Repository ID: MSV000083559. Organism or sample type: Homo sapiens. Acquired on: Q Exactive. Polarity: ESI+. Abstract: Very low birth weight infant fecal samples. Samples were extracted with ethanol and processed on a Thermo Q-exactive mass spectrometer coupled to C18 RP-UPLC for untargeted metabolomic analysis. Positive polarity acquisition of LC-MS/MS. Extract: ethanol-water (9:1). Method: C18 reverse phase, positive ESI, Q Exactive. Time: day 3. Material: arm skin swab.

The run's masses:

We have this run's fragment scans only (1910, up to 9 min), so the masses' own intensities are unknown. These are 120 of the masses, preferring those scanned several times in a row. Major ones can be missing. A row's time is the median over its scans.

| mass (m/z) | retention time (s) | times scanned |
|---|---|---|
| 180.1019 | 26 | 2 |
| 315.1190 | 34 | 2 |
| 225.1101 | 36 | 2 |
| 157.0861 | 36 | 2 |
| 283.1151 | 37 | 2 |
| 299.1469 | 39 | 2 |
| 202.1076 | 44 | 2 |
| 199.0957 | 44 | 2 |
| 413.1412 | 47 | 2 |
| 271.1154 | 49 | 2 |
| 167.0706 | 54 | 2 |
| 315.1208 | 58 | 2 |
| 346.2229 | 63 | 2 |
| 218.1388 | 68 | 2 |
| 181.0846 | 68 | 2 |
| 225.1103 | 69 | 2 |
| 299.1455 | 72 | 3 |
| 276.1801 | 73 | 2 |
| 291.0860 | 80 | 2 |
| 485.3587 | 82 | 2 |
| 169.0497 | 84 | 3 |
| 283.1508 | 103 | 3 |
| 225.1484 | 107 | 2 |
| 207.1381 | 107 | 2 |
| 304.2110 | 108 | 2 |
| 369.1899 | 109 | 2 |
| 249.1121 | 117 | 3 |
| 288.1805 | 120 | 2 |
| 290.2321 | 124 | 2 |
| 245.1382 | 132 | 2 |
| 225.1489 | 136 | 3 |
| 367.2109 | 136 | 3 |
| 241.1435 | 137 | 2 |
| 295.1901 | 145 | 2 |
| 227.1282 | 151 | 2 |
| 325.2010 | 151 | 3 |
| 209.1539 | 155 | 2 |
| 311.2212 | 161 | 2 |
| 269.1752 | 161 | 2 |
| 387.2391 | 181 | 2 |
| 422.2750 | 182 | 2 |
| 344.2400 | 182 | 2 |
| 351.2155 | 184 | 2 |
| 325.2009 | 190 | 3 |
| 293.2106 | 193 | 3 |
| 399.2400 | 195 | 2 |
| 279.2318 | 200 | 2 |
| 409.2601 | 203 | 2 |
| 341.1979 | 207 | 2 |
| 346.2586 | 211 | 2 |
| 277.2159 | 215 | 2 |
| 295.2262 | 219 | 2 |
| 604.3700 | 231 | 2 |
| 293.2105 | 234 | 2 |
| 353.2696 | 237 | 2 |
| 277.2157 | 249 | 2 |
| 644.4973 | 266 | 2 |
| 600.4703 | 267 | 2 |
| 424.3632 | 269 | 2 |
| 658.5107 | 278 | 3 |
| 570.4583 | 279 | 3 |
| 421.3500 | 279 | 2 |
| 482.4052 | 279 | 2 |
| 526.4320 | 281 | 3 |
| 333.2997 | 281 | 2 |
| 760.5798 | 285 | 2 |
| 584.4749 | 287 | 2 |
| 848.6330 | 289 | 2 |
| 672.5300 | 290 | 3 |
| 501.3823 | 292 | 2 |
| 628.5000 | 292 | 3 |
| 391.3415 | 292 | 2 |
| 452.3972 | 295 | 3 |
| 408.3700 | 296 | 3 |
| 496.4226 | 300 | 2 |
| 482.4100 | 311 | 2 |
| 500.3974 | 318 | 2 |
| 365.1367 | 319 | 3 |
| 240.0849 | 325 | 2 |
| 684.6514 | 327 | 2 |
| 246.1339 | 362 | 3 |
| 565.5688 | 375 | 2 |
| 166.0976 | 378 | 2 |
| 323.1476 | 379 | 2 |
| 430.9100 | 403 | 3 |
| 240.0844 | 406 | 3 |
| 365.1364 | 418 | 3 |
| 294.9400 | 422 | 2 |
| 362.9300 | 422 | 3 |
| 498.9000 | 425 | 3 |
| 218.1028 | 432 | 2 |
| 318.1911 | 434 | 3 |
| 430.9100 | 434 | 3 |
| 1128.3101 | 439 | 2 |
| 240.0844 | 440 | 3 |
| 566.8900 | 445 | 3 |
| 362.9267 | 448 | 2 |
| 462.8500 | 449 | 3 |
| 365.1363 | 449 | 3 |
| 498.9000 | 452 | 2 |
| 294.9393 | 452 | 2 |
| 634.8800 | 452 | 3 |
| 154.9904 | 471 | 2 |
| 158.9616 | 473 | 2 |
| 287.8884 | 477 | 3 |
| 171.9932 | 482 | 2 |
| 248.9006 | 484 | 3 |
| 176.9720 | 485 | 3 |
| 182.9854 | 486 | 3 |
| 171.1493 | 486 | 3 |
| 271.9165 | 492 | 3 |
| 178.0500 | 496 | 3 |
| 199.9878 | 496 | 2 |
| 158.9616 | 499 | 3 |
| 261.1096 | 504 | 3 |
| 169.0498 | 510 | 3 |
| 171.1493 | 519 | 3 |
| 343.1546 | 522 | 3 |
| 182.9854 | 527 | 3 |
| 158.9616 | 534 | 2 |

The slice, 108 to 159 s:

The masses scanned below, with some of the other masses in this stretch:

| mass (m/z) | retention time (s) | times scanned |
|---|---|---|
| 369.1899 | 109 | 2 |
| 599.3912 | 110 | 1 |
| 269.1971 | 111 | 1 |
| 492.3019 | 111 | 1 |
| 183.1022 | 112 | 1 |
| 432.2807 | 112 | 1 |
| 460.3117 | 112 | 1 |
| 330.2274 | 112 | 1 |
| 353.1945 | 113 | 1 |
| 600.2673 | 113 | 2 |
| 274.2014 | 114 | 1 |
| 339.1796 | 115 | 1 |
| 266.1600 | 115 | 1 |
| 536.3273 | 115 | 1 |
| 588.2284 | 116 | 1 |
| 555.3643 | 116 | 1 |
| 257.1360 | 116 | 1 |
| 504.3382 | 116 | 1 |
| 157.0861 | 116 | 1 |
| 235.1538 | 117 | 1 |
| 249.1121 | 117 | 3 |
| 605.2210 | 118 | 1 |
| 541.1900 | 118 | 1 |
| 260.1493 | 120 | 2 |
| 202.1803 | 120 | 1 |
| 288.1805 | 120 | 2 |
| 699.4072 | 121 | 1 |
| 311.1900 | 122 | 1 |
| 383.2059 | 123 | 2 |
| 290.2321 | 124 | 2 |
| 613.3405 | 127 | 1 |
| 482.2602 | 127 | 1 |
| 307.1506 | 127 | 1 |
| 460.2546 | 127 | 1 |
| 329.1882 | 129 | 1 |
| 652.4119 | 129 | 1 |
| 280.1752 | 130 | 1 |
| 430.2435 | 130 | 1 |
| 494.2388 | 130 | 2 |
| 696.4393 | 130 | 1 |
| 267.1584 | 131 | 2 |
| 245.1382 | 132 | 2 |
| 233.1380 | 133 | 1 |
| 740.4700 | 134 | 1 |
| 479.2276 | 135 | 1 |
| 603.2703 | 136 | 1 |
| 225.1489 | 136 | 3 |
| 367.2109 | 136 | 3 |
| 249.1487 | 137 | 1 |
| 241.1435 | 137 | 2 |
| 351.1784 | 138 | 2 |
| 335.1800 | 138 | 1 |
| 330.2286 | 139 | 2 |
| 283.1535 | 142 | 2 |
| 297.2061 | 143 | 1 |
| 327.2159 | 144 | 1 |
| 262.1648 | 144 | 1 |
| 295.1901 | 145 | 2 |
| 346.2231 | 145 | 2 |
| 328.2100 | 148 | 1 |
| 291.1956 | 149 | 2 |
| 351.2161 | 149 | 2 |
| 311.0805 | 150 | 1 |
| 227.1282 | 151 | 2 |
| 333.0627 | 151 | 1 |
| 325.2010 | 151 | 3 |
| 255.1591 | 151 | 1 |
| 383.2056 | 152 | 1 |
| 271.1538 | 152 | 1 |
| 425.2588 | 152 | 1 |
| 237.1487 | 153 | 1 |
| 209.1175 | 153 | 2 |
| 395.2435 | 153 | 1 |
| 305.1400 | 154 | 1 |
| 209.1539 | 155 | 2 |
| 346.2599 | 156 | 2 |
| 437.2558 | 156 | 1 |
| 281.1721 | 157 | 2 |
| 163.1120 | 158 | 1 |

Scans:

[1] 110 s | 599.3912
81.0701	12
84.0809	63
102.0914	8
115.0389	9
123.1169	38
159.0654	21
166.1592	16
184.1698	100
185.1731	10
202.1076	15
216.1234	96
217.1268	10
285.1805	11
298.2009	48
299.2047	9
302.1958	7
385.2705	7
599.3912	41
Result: Ion formula probably C31H55N2O9+.
Assigned peaks: 81.0701: C6H9+ | 84.0809: C5H10N+ | 102.0914: C5H12NO+ | 115.0389: C5H7O3+ | 123.1169: C9H15+ | 159.0654: C7H11O4+ | 166.1592: C11H20N+ | 184.1698: C11H22NO+ | 202.1076: C9H16NO4+ | 216.1234: C10H18NO4+ | 285.1805: C14H25N2O4+ | 298.2009: C16H28NO4+ | 302.1958: C15H28NO5+ | 385.2705: C20H37N2O5+ | 599.3912: C31H55N2O9+ precursor

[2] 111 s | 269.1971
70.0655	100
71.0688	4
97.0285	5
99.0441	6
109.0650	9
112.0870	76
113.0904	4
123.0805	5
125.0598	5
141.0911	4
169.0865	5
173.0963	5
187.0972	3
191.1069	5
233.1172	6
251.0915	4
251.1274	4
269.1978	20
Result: Ion formula probably C13H25N4O2+.
Assigned peaks: 70.0655: C4H8N+ | 97.0285: C5H5O2+ | 99.0441: C5H7O2+ | 109.0650: C7H9O+ | 112.0870: C5H10N3+ | 123.0805: C8H11O+ | 125.0598: C7H9O2+ | 141.0911: C8H13O2+ | 269.1978: C13H25N4O2+ precursor

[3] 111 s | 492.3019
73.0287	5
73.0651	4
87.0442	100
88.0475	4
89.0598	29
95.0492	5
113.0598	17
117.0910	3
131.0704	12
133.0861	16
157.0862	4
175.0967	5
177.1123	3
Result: Tentatively OCCOCCOCCOCCOCCOOCCOCCOCCOCCOCCO or a related isomer (C20H42O12, [M+NH4]+).
Assigned peaks: 73.0287: C3H5O2+ | 87.0442: C4H7O2+ | 89.0598: C4H9O2+ | 95.0492: C6H7O+ | 113.0598: C6H9O2+ | 131.0704: C6H11O3+ | 133.0861: C6H13O3+ | 175.0967: C8H15O4+
Chance of each structure for C20H42O12 [M+NH4]+: 0.20 OCCOCCOCCOCCOCCOOCCOCCOCCOCCOCCO | 0.80 not listed

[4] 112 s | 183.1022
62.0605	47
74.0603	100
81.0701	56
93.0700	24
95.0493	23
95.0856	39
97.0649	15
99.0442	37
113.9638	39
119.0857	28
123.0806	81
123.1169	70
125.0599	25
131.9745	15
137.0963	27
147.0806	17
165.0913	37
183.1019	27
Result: Likely formula C10H14O3 ([M+H]+, ion C10H15O3+).
Assigned peaks: 81.0701: C6H9+ | 93.0700: C7H9+ (loss of C3H6O3) | 95.0493: C6H7O+ (loss of C4H8O2) | 95.0856: C7H11+ (loss of C3H4O3) | 97.0649: C6H9O+ (loss of C4H6O2) | 99.0442: C5H7O2+ (loss of C5H8O) | 119.0857: C9H11+ (loss of CH2O2 + H2O) | 123.0806: C8H11O+ (loss of C2H4O2) | 125.0599: C7H9O2+ (loss of C3H6O) | 137.0963: C9H13O+ (loss of CH2O2) | 147.0806: C10H11O+ (loss of 2 H2O) | 165.0913: C10H13O2+ (loss of H2O) | 183.1019: C10H15O3+ precursor

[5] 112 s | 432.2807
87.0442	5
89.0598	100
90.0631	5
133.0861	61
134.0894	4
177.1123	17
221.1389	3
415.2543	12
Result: [M+NH4]+ of C18H38O10, probably Nonaethylene glycol, OCCOCCOCCOCCOCCOCCOCCOCCOCCO. Likely class: Organooxygen compounds.
Assigned peaks: 87.0442: C4H7O2+ | 89.0598: C4H9O2+ | 133.0861: C6H13O3+ | 177.1123: C8H17O4+ | 415.2543: C18H39O10+ (loss of NH3)
Chance of each structure for C18H38O10 [M+NH4]+: 0.88 Nonaethylene glycol, OCCOCCOCCOCCOCCOCCOCCOCCOCCO | 0.12 not listed

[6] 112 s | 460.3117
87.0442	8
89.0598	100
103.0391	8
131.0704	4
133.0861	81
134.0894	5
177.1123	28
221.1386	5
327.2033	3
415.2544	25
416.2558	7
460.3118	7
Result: Tentatively PEG-10EO, CCOCCOCCOCCOCCOCCOCCOCCOCCOCCO (C20H42O10, [M+NH4]+). Likely class: Organooxygen compounds.
Assigned peaks: 87.0442: C4H7O2+ | 89.0598: C4H9O2+ | 103.0391: C4H7O3+ | 133.0861: C6H13O3+ | 177.1123: C8H17O4+ | 221.1386: C10H21O5+ | 415.2544: C18H39O10+ (loss of C2H7N) | 460.3118: C20H46NO10+ precursor
Chance of each structure for C20H42O10 [M+NH4]+: 0.55 PEG-10EO, CCOCCOCCOCCOCCOCCOCCOCCOCCOCCO | 0.45 not listed

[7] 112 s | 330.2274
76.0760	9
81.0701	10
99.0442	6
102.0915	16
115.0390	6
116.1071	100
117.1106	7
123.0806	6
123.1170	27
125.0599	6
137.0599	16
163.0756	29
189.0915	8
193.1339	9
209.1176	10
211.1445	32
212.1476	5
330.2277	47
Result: Ion formula probably C17H32NO5+. A better scan would help confirm this.
Assigned peaks: 76.0760: C3H10NO+ | 81.0701: C6H9+ | 99.0442: C5H7O2+ | 102.0915: C5H12NO+ | 115.0390: C5H7O3+ | 116.1071: C6H14NO+ | 123.0806: C8H11O+ | 123.1170: C9H15+ | 125.0599: C7H9O2+ | 137.0599: C8H9O2+ | 163.0756: C10H11O2+ | 330.2277: C17H32NO5+ precursor

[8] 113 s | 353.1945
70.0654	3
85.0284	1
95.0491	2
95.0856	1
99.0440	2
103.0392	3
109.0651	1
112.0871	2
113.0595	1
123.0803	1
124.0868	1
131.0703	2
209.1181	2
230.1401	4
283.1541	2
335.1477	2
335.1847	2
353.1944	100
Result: Precursor loses H2O to 335.1847. By mass alone: 103.0392 C4H7O3+, 95.0856 C7H11+, 85.0284 C4H5O2+, 70.0654 C4H8N+.

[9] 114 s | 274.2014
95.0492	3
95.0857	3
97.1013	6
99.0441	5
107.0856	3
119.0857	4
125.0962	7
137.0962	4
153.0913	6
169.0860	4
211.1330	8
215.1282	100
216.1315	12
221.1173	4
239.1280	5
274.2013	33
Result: Likely formula C14H28NO4 ([M]+, ion C14H28NO4+).
Assigned peaks: 97.1013: C7H13+ | 99.0441: C5H7O2+ | 125.0962: C8H13O+ | 211.1330: C12H19O3+ | 215.1282: C11H19O4+ (loss of C3H9N) | 274.2013: C14H28NO4+ precursor
Chance of each structure for C14H28NO4 [M]+: 0.11 2-(8-carboxyoctanoyloxy)ethyl-trimethylazanium, C[N+](C)(C)CCOC(=O)CCCCCCCC(=O)O (in silico) | 0.89 not listed

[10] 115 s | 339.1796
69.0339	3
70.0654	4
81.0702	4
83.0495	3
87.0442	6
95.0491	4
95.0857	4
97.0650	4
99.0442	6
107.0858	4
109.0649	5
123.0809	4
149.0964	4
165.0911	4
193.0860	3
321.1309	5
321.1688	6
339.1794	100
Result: Precursor loses H2O to 321.1688. By mass alone: 107.0858 C8H11+, 95.0857 C7H11+, 87.0442 C4H7O2+, 81.0702 C6H9+, 70.0654 C4H8N+.

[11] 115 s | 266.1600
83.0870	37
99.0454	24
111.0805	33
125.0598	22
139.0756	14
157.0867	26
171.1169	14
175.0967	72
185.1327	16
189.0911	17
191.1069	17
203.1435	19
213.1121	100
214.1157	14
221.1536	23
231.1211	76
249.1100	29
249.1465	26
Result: The ion is C11H24NO6+. A better scan would help confirm this.

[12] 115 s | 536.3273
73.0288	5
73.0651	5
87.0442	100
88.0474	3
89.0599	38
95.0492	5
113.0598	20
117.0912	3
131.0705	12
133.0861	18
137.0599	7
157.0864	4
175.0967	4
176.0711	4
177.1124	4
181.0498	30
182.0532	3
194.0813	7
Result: Likely formula C22H46O13 ([M+NH4]+, ion C22H50NO13+).
Assigned peaks: 73.0288: C3H5O2+ | 73.0651: C4H9O+ | 87.0442: C4H7O2+ | 89.0599: C4H9O2+ | 95.0492: C6H7O+ | 113.0598: C6H9O2+ | 131.0705: C6H11O3+ | 133.0861: C6H13O3+ | 137.0599: C8H9O2+ | 157.0864: C8H13O3+ | 175.0967: C8H15O4+ | 176.0711: C10H10NO2+ | 177.1124: C8H17O4+ | 181.0498: C9H9O4+ | 194.0813: C10H12NO3+

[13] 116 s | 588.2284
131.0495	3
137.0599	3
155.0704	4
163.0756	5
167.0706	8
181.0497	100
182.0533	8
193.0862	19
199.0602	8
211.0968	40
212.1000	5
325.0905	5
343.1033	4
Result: Likely formula C26H34O14 ([M+NH4]+, ion C26H38NO14+).
Assigned peaks: 155.0704: C8H11O3+ | 163.0756: C10H11O2+ | 167.0706: C9H11O3+ | 181.0497: C9H9O4+ | 193.0862: C11H13O3+ | 199.0602: C9H11O5+ | 211.0968: C11H15O4+ | 325.0905: C15H17O8+ | 343.1033: C15H19O9+

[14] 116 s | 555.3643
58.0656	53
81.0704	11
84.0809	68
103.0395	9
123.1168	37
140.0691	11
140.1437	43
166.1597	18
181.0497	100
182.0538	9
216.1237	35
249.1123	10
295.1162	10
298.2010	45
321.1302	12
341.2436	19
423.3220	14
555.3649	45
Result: Likely formula C29H50N2O8 ([M+H]+, ion C29H51N2O8+).
Assigned peaks: 58.0656: C3H8N+ | 81.0704: C6H9+ | 84.0809: C5H10N+ | 103.0395: C4H7O3+ | 123.1168: C9H15+ | 140.1437: C9H18N+ | 166.1597: C11H20N+ | 181.0497: C9H9O4+ | 216.1237: C10H18NO4+ | 249.1123: C14H17O4+ | 295.1162: C15H19O6+ | 298.2010: C16H28NO4+ | 321.1302: C12H21N2O8+ | 341.2436: C18H33N2O4+ | 423.3220: C24H43N2O4+ | 555.3649: C29H51N2O8+ precursor

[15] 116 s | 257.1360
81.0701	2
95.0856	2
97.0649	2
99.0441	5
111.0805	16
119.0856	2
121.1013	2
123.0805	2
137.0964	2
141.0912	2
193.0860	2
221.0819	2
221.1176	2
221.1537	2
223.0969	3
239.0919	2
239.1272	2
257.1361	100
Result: A weak lead: MG 8:0;O, C11H22O5, [M+Na]+. This ion alone may not settle the call.
Assigned peaks: 81.0701: C6H9+ | 95.0856: C7H11+ | 97.0649: C6H9O+ | 99.0441: C5H7O2+ | 111.0805: C7H11O+ | 119.0856: C9H11+ | 121.1013: C9H13+ | 123.0805: C8H11O+ | 137.0964: C9H13O+ | 141.0912: C8H13O2+ | 239.1272: C11H20NaO4+ (loss of H2O) | 257.1361: C11H22NaO5+ precursor

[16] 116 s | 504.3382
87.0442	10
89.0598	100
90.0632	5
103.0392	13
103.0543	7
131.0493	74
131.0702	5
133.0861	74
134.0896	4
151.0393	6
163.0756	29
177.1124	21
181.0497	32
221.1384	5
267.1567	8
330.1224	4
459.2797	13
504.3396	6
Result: Likely formula C22H46O11 ([M+NH4]+, ion C22H50NO11+).
Assigned peaks: 87.0442: C4H7O2+ | 89.0598: C4H9O2+ | 103.0392: C4H7O3+ | 103.0543: C8H7+ | 131.0493: C9H7O+ | 131.0702: C6H11O3+ | 133.0861: C6H13O3+ | 151.0393: C8H7O3+ | 163.0756: C10H11O2+ | 177.1124: C8H17O4+ | 181.0497: C9H9O4+ | 221.1384: C10H21O5+ | 459.2797: C20H43O11+ (loss of C2H7N) | 504.3396: C22H50NO11+ precursor
Chance of each structure for C22H46O11 [M+NH4]+: 0.09 CCOCCOCCOCCOCCOCCOCCOCCOCCOCCOCCO | 0.06 OCCOCCOCCOCCOCCCCOCCOCCOCCOCCOCCO | 0.85 not listed

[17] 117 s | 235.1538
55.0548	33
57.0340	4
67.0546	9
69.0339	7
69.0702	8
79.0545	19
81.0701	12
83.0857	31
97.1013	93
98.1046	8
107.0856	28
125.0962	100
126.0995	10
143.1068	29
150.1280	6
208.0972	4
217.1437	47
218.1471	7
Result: Elutes with scan 15, and together they fit one molecule, C11H22O5, as [M+Na]+ there and [M+H]+ here. A weak lead: MG 8:0;O, C11H22O5, [M+H]+.
Assigned peaks: 55.0548: C4H7+ | 57.0340: C3H5O+ | 67.0546: C5H7+ | 69.0339: C4H5O+ | 69.0702: C5H9+ | 79.0545: C6H7+ | 81.0701: C6H9+ | 83.0857: C6H11+ | 97.1013: C7H13+ | 107.0856: C8H11+ | 125.0962: C8H13O+ | 143.1068: C8H15O2+ (loss of C3H8O3) | 217.1437: C11H21O4+ (loss of H2O)

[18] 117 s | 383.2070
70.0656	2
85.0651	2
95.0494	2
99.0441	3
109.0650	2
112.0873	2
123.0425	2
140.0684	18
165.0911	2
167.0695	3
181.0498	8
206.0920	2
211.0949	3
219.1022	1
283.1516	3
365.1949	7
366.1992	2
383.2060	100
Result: By mass alone: 70.0656 C4H8N+.

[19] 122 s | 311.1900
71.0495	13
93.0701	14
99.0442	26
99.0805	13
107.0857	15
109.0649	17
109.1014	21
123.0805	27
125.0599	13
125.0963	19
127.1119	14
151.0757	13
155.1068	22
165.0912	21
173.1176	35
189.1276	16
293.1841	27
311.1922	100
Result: By mass alone: 109.1014 C8H13+, 107.0857 C8H11+, 93.0701 C7H9+.

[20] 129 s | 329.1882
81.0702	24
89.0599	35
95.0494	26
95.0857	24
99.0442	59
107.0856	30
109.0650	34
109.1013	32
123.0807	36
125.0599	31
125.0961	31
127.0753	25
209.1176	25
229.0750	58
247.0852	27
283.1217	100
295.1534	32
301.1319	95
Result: By mass alone: 109.1013 C8H13+, 107.0856 C8H11+, 95.0857 C7H11+, 89.0599 C4H9O2+, 81.0702 C6H9+.

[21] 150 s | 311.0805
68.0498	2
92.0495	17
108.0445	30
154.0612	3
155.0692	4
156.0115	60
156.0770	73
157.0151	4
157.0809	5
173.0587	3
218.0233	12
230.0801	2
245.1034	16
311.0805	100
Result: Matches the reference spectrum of Sulfadimethoxine. Formula C12H14N4O4S, ion [M+H]+, structure COc1cc(NS(=O)(=O)c2ccc(N)cc2)nc(OC)n1. The isomer Sulfadoxine (COc1ncnc(NS(=O)(=O)c2ccc(N)cc2)c1OC) fits about as well.
Assigned peaks: 92.0495: C6H6N+ | 108.0445: C6H6NO+ | 154.0612: C6H8N3O2+ | 156.0115: C6H6NO2S+ | 156.0770: C6H10N3O2+ | 218.0233: C6H8N3O4S+ (loss of C6H7N) | 245.1034: C12H13N4O2+ (loss of H2O2S) | 311.0805: C12H15N4O4S+ precursor

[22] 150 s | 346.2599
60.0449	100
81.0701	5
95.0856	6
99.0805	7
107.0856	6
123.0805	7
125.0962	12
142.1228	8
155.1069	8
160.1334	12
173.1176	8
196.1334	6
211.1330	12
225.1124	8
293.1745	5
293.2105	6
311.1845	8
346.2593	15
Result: Ion formula probably C18H36NO5+. A better scan would help confirm this.
Assigned peaks: 81.0701: C6H9+ | 95.0856: C7H11+ | 99.0805: C6H11O+ | 107.0856: C8H11+ | 123.0805: C8H11O+ | 125.0962: C8H13O+ | 155.1069: C9H15O2+ | 160.1334: C8H18NO2+ | 173.1176: C9H17O3+ | 293.2105: C18H29O3+ (loss of 2 H2O + NH3) | 346.2593: C18H36NO5+ precursor

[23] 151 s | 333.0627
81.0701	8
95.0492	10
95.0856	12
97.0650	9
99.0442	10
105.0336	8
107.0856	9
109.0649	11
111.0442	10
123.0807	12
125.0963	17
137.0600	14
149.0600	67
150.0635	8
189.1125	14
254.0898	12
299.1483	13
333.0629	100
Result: Appears at about the same time as scan 21, and the two masses fit one molecule, C12H14N4O4S, as [M+H]+ there and [M+Na]+ here. Tentatively Sulfadimethoxine, COc1cc(NS(=O)(=O)c2ccc(N)cc2)nc(OC)n1 (C12H14N4O4S, [M+Na]+). This ion alone may not settle the call.
Assigned peaks: 81.0701: C6H9+ | 95.0492: C6H7O+ | 95.0856: C7H11+ | 97.0650: C6H9O+ | 99.0442: C5H7O2+ | 105.0336: C7H5O+ | 107.0856: C8H11+ | 109.0649: C7H9O+ | 111.0442: C6H7O2+ | 123.0807: C8H11O+ | 125.0963: C8H13O+ | 137.0600: C8H9O2+ | 149.0600: C9H9O2+ | 254.0898: C12H13N3NaO2+ (loss of HNO2S) | 333.0629: C12H14N4NaO4S+ precursor

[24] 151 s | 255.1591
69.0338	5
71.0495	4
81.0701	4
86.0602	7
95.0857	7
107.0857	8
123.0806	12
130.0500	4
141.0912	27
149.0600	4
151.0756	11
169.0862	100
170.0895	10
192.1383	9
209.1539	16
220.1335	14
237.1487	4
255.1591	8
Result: Likely formula C14H22O4 ([M+H]+, ion C14H23O4+).
Assigned peaks: 69.0338: C4H5O+ | 71.0495: C4H7O+ | 81.0701: C6H9+ | 95.0857: C7H11+ | 107.0857: C8H11+ | 123.0806: C8H11O+ | 141.0912: C8H13O2+ | 151.0756: C9H11O2+ | 169.0862: C9H13O3+ (loss of C5H10O) | 209.1539: C13H21O2+ (loss of CH2O2) | 255.1591: C14H23O4+ precursor

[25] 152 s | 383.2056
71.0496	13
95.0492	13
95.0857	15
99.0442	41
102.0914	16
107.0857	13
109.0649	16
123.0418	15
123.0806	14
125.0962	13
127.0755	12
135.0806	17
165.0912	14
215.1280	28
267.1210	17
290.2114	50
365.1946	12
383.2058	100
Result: Ion formula probably C20H31O7+. This ion alone may not settle the call.
Assigned peaks: 71.0496: C4H7O+ | 95.0492: C6H7O+ | 95.0857: C7H11+ | 99.0442: C5H7O2+ | 107.0857: C8H11+ | 109.0649: C7H9O+ | 123.0806: C8H11O+ | 125.0962: C8H13O+ | 127.0755: C7H11O2+ | 135.0806: C9H11O+ | 165.0912: C10H13O2+ | 215.1280: C11H19O4+ | 365.1946: C20H29O6+ (loss of H2O) | 383.2058: C20H31O7+ precursor

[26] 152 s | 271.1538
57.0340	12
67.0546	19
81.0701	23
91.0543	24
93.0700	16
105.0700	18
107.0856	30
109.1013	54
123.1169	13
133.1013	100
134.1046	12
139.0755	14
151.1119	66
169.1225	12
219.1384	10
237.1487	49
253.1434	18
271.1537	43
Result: Ion formula probably C14H23O5+. A better scan would help confirm this.
Assigned peaks: 57.0340: C3H5O+ | 67.0546: C5H7+ | 81.0701: C6H9+ | 91.0543: C7H7+ | 93.0700: C7H9+ | 105.0700: C8H9+ | 107.0856: C8H11+ | 109.1013: C8H13+ | 123.1169: C9H15+ | 133.1013: C10H13+ | 139.0755: C8H11O2+ | 151.1119: C10H15O+ | 169.1225: C10H17O2+ | 253.1434: C14H21O4+ (loss of H2O) | 271.1537: C14H23O5+ precursor

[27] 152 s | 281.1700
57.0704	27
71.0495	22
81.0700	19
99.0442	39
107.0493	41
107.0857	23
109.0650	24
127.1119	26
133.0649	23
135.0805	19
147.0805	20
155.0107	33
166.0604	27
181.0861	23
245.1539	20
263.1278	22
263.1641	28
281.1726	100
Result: Ion formula probably C11H25N2O6+. This ion alone may not settle the call.
Assigned peaks: 57.0704: C4H9+ | 71.0495: C4H7O+ | 81.0700: C6H9+ | 99.0442: C5H7O2+ | 107.0493: C7H7O+ | 107.0857: C8H11+ | 109.0650: C7H9O+ | 127.1119: C8H15O+ | 133.0649: C9H9O+ | 135.0805: C9H11O+ | 147.0805: C10H11O+ | 181.0861: C10H13O3+ | 281.1726: C11H25N2O6+ precursor

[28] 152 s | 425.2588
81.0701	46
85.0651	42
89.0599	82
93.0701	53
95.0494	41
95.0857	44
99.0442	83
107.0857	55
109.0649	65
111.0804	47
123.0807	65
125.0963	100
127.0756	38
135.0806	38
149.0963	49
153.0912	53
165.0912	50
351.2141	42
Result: By mass alone: 107.0857 C8H11+, 95.0857 C7H11+, 93.0701 C7H9+, 89.0599 C4H9O2+, 81.0701 C6H9+.

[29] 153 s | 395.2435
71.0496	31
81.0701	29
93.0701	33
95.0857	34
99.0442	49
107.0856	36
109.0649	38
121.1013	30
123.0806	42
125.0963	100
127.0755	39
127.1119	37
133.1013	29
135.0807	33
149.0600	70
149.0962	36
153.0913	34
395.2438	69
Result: Ion formula probably C22H35O6+.
Assigned peaks: 71.0496: C4H7O+ | 81.0701: C6H9+ | 93.0701: C7H9+ | 95.0857: C7H11+ | 99.0442: C5H7O2+ | 107.0856: C8H11+ | 109.0649: C7H9O+ | 121.1013: C9H13+ | 123.0806: C8H11O+ | 125.0963: C8H13O+ | 127.0755: C7H11O2+ | 127.1119: C8H15O+ | 133.1013: C10H13+ | 135.0807: C9H11O+ | 149.0600: C9H9O2+ | 149.0962: C10H13O+ | 153.0913: C9H13O2+ | 395.2438: C22H35O6+ precursor
Chance of each structure for C22H34O6 [M+H]+: 0.23 CC1(C)OC2(CCC(C)(C3CCC(C4(C)CCC(=O)O4)O3)O2)C2(C)CCC1O2 | 0.77 not listed

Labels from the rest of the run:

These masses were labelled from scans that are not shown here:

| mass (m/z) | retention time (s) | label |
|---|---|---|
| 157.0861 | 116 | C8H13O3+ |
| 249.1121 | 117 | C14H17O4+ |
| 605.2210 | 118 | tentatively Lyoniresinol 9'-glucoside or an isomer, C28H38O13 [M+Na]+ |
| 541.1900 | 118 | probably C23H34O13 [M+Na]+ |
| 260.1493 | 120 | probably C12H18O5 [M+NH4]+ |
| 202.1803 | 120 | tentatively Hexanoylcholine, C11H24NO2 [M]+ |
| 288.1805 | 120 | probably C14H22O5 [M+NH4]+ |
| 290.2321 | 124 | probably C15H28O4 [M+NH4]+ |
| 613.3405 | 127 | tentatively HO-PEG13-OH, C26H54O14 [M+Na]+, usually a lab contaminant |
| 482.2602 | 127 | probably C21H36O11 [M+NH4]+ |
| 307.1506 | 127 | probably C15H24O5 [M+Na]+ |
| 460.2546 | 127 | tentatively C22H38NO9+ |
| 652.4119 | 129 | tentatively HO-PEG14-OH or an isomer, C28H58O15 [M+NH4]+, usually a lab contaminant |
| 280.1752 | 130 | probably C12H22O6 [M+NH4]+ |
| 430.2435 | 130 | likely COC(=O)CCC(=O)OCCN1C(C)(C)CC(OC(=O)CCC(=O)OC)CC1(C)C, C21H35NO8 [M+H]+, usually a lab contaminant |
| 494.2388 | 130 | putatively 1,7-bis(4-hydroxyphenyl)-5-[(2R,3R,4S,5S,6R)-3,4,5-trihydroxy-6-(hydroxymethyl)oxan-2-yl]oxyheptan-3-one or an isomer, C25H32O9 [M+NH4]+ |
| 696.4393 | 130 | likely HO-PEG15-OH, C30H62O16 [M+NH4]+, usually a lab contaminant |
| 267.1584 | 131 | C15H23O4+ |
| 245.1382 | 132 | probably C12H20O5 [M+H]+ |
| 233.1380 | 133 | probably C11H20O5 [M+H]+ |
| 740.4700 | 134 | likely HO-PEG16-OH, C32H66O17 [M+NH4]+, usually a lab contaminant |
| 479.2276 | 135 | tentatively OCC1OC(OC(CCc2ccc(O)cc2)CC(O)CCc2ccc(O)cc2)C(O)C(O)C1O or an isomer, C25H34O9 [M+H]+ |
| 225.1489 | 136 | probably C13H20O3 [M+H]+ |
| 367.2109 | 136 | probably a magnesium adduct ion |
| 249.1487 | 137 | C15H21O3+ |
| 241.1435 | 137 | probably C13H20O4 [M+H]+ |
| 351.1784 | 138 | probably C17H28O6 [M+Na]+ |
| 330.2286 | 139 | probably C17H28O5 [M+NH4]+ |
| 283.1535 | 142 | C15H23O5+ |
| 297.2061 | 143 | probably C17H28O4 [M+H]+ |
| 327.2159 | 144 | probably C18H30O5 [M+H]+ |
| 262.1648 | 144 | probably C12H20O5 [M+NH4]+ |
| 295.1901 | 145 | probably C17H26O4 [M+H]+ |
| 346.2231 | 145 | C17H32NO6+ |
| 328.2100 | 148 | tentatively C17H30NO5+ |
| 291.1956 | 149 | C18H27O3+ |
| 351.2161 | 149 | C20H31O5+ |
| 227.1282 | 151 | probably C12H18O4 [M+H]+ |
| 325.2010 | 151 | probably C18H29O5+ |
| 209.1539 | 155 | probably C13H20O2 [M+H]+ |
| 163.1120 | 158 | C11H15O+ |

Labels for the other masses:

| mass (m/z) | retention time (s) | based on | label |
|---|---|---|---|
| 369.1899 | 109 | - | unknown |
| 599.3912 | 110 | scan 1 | tentatively C31H55N2O9+ |
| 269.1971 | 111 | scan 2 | tentatively C13H25N4O2+ |
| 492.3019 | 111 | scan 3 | tentatively OCCOCCOCCOCCOCCOOCCOCCOCCOCCOCCO or an isomer, C20H42O12 [M+NH4]+, usually a lab contaminant |
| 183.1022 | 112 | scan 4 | probably C10H14O3 [M+H]+ |
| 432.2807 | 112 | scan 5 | likely Nonaethylene glycol, C18H38O10 [M+NH4]+, usually a lab contaminant |
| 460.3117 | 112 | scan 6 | tentatively PEG-10EO, C20H42O10 [M+NH4]+, usually a lab contaminant |
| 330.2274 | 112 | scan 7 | tentatively C17H32NO5+ |
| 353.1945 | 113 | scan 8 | unknown |
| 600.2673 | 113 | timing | probably [M+NH4]+ of the molecule that gives 605.2210 (tentatively Lyoniresinol 9'-glucoside or an isomer) |
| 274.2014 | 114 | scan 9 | probably C14H28NO4 [M]+ |
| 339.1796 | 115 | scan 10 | unknown |
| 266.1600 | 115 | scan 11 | probably C11H24NO6+ |
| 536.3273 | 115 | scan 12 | probably C22H46O13 [M+NH4]+, in a PEG-type series, so probably a contaminant |
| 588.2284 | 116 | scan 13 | probably C26H34O14 [M+NH4]+ |
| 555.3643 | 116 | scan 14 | probably C29H50N2O8 [M+H]+ |
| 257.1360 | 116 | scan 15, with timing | probably [M+Na]+ of the molecule that gives 235.1538 (tentatively MG 8:0;O) |
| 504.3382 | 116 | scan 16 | probably C22H46O11 [M+NH4]+ |
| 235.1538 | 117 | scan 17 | tentatively MG 8:0;O, C11H22O5 [M+H]+ |
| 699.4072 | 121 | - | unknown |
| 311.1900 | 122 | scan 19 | unknown |
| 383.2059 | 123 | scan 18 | unknown |
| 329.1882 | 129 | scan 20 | unknown |
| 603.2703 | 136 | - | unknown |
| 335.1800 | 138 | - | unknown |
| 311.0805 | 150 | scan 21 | putatively Sulfadimethoxine or an isomer, C12H14N4O4S [M+H]+, often an added standard |
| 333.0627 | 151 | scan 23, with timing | probably [M+Na]+ of the molecule that gives 311.0805 (putatively Sulfadimethoxine or an isomer), often an added standard |
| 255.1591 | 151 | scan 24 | probably C14H22O4 [M+H]+ |
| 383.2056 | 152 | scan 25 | tentatively C20H31O7+ |
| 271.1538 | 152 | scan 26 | tentatively C14H23O5+ |
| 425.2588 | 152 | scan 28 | unknown |
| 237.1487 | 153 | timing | probably [M+H-H2O]+ of the molecule that gives 255.1591 (C14H22O4) |
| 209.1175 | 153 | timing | probably [M+H-H2O]+ of the molecule that gives 227.1282 (C12H18O4) |
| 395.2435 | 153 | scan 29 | tentatively C22H35O6+ |
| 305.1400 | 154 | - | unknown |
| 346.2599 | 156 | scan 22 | tentatively C18H36NO5+ |
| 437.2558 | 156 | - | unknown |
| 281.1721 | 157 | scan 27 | tentatively C11H25N2O6+ |

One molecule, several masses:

- At 117 s, 2 masses probably come from one molecule, tentatively MG 8:0;O (C11H22O5): 235.1538 [M+H]+ and 257.1360 [M+Na]+.
- At 118 s, 2 masses probably come from one molecule, tentatively Lyoniresinol 9'-glucoside or an isomer (C28H38O13): 605.2210 [M+Na]+ and 600.2673 [M+NH4]+.
- At 150 s, 2 masses probably come from one molecule, putatively Sulfadimethoxine or an isomer (C12H14N4O4S), often an added standard: 311.0805 [M+H]+ and 333.0627 [M+Na]+.
- At 151 s, 2 masses probably come from one molecule, C12H18O4: 227.1282 [M+H]+ and 209.1175 [M+H-H2O]+.
- At 151 s, 2 masses probably come from one molecule, C14H22O4: 255.1591 [M+H]+ and 237.1487 [M+H-H2O]+.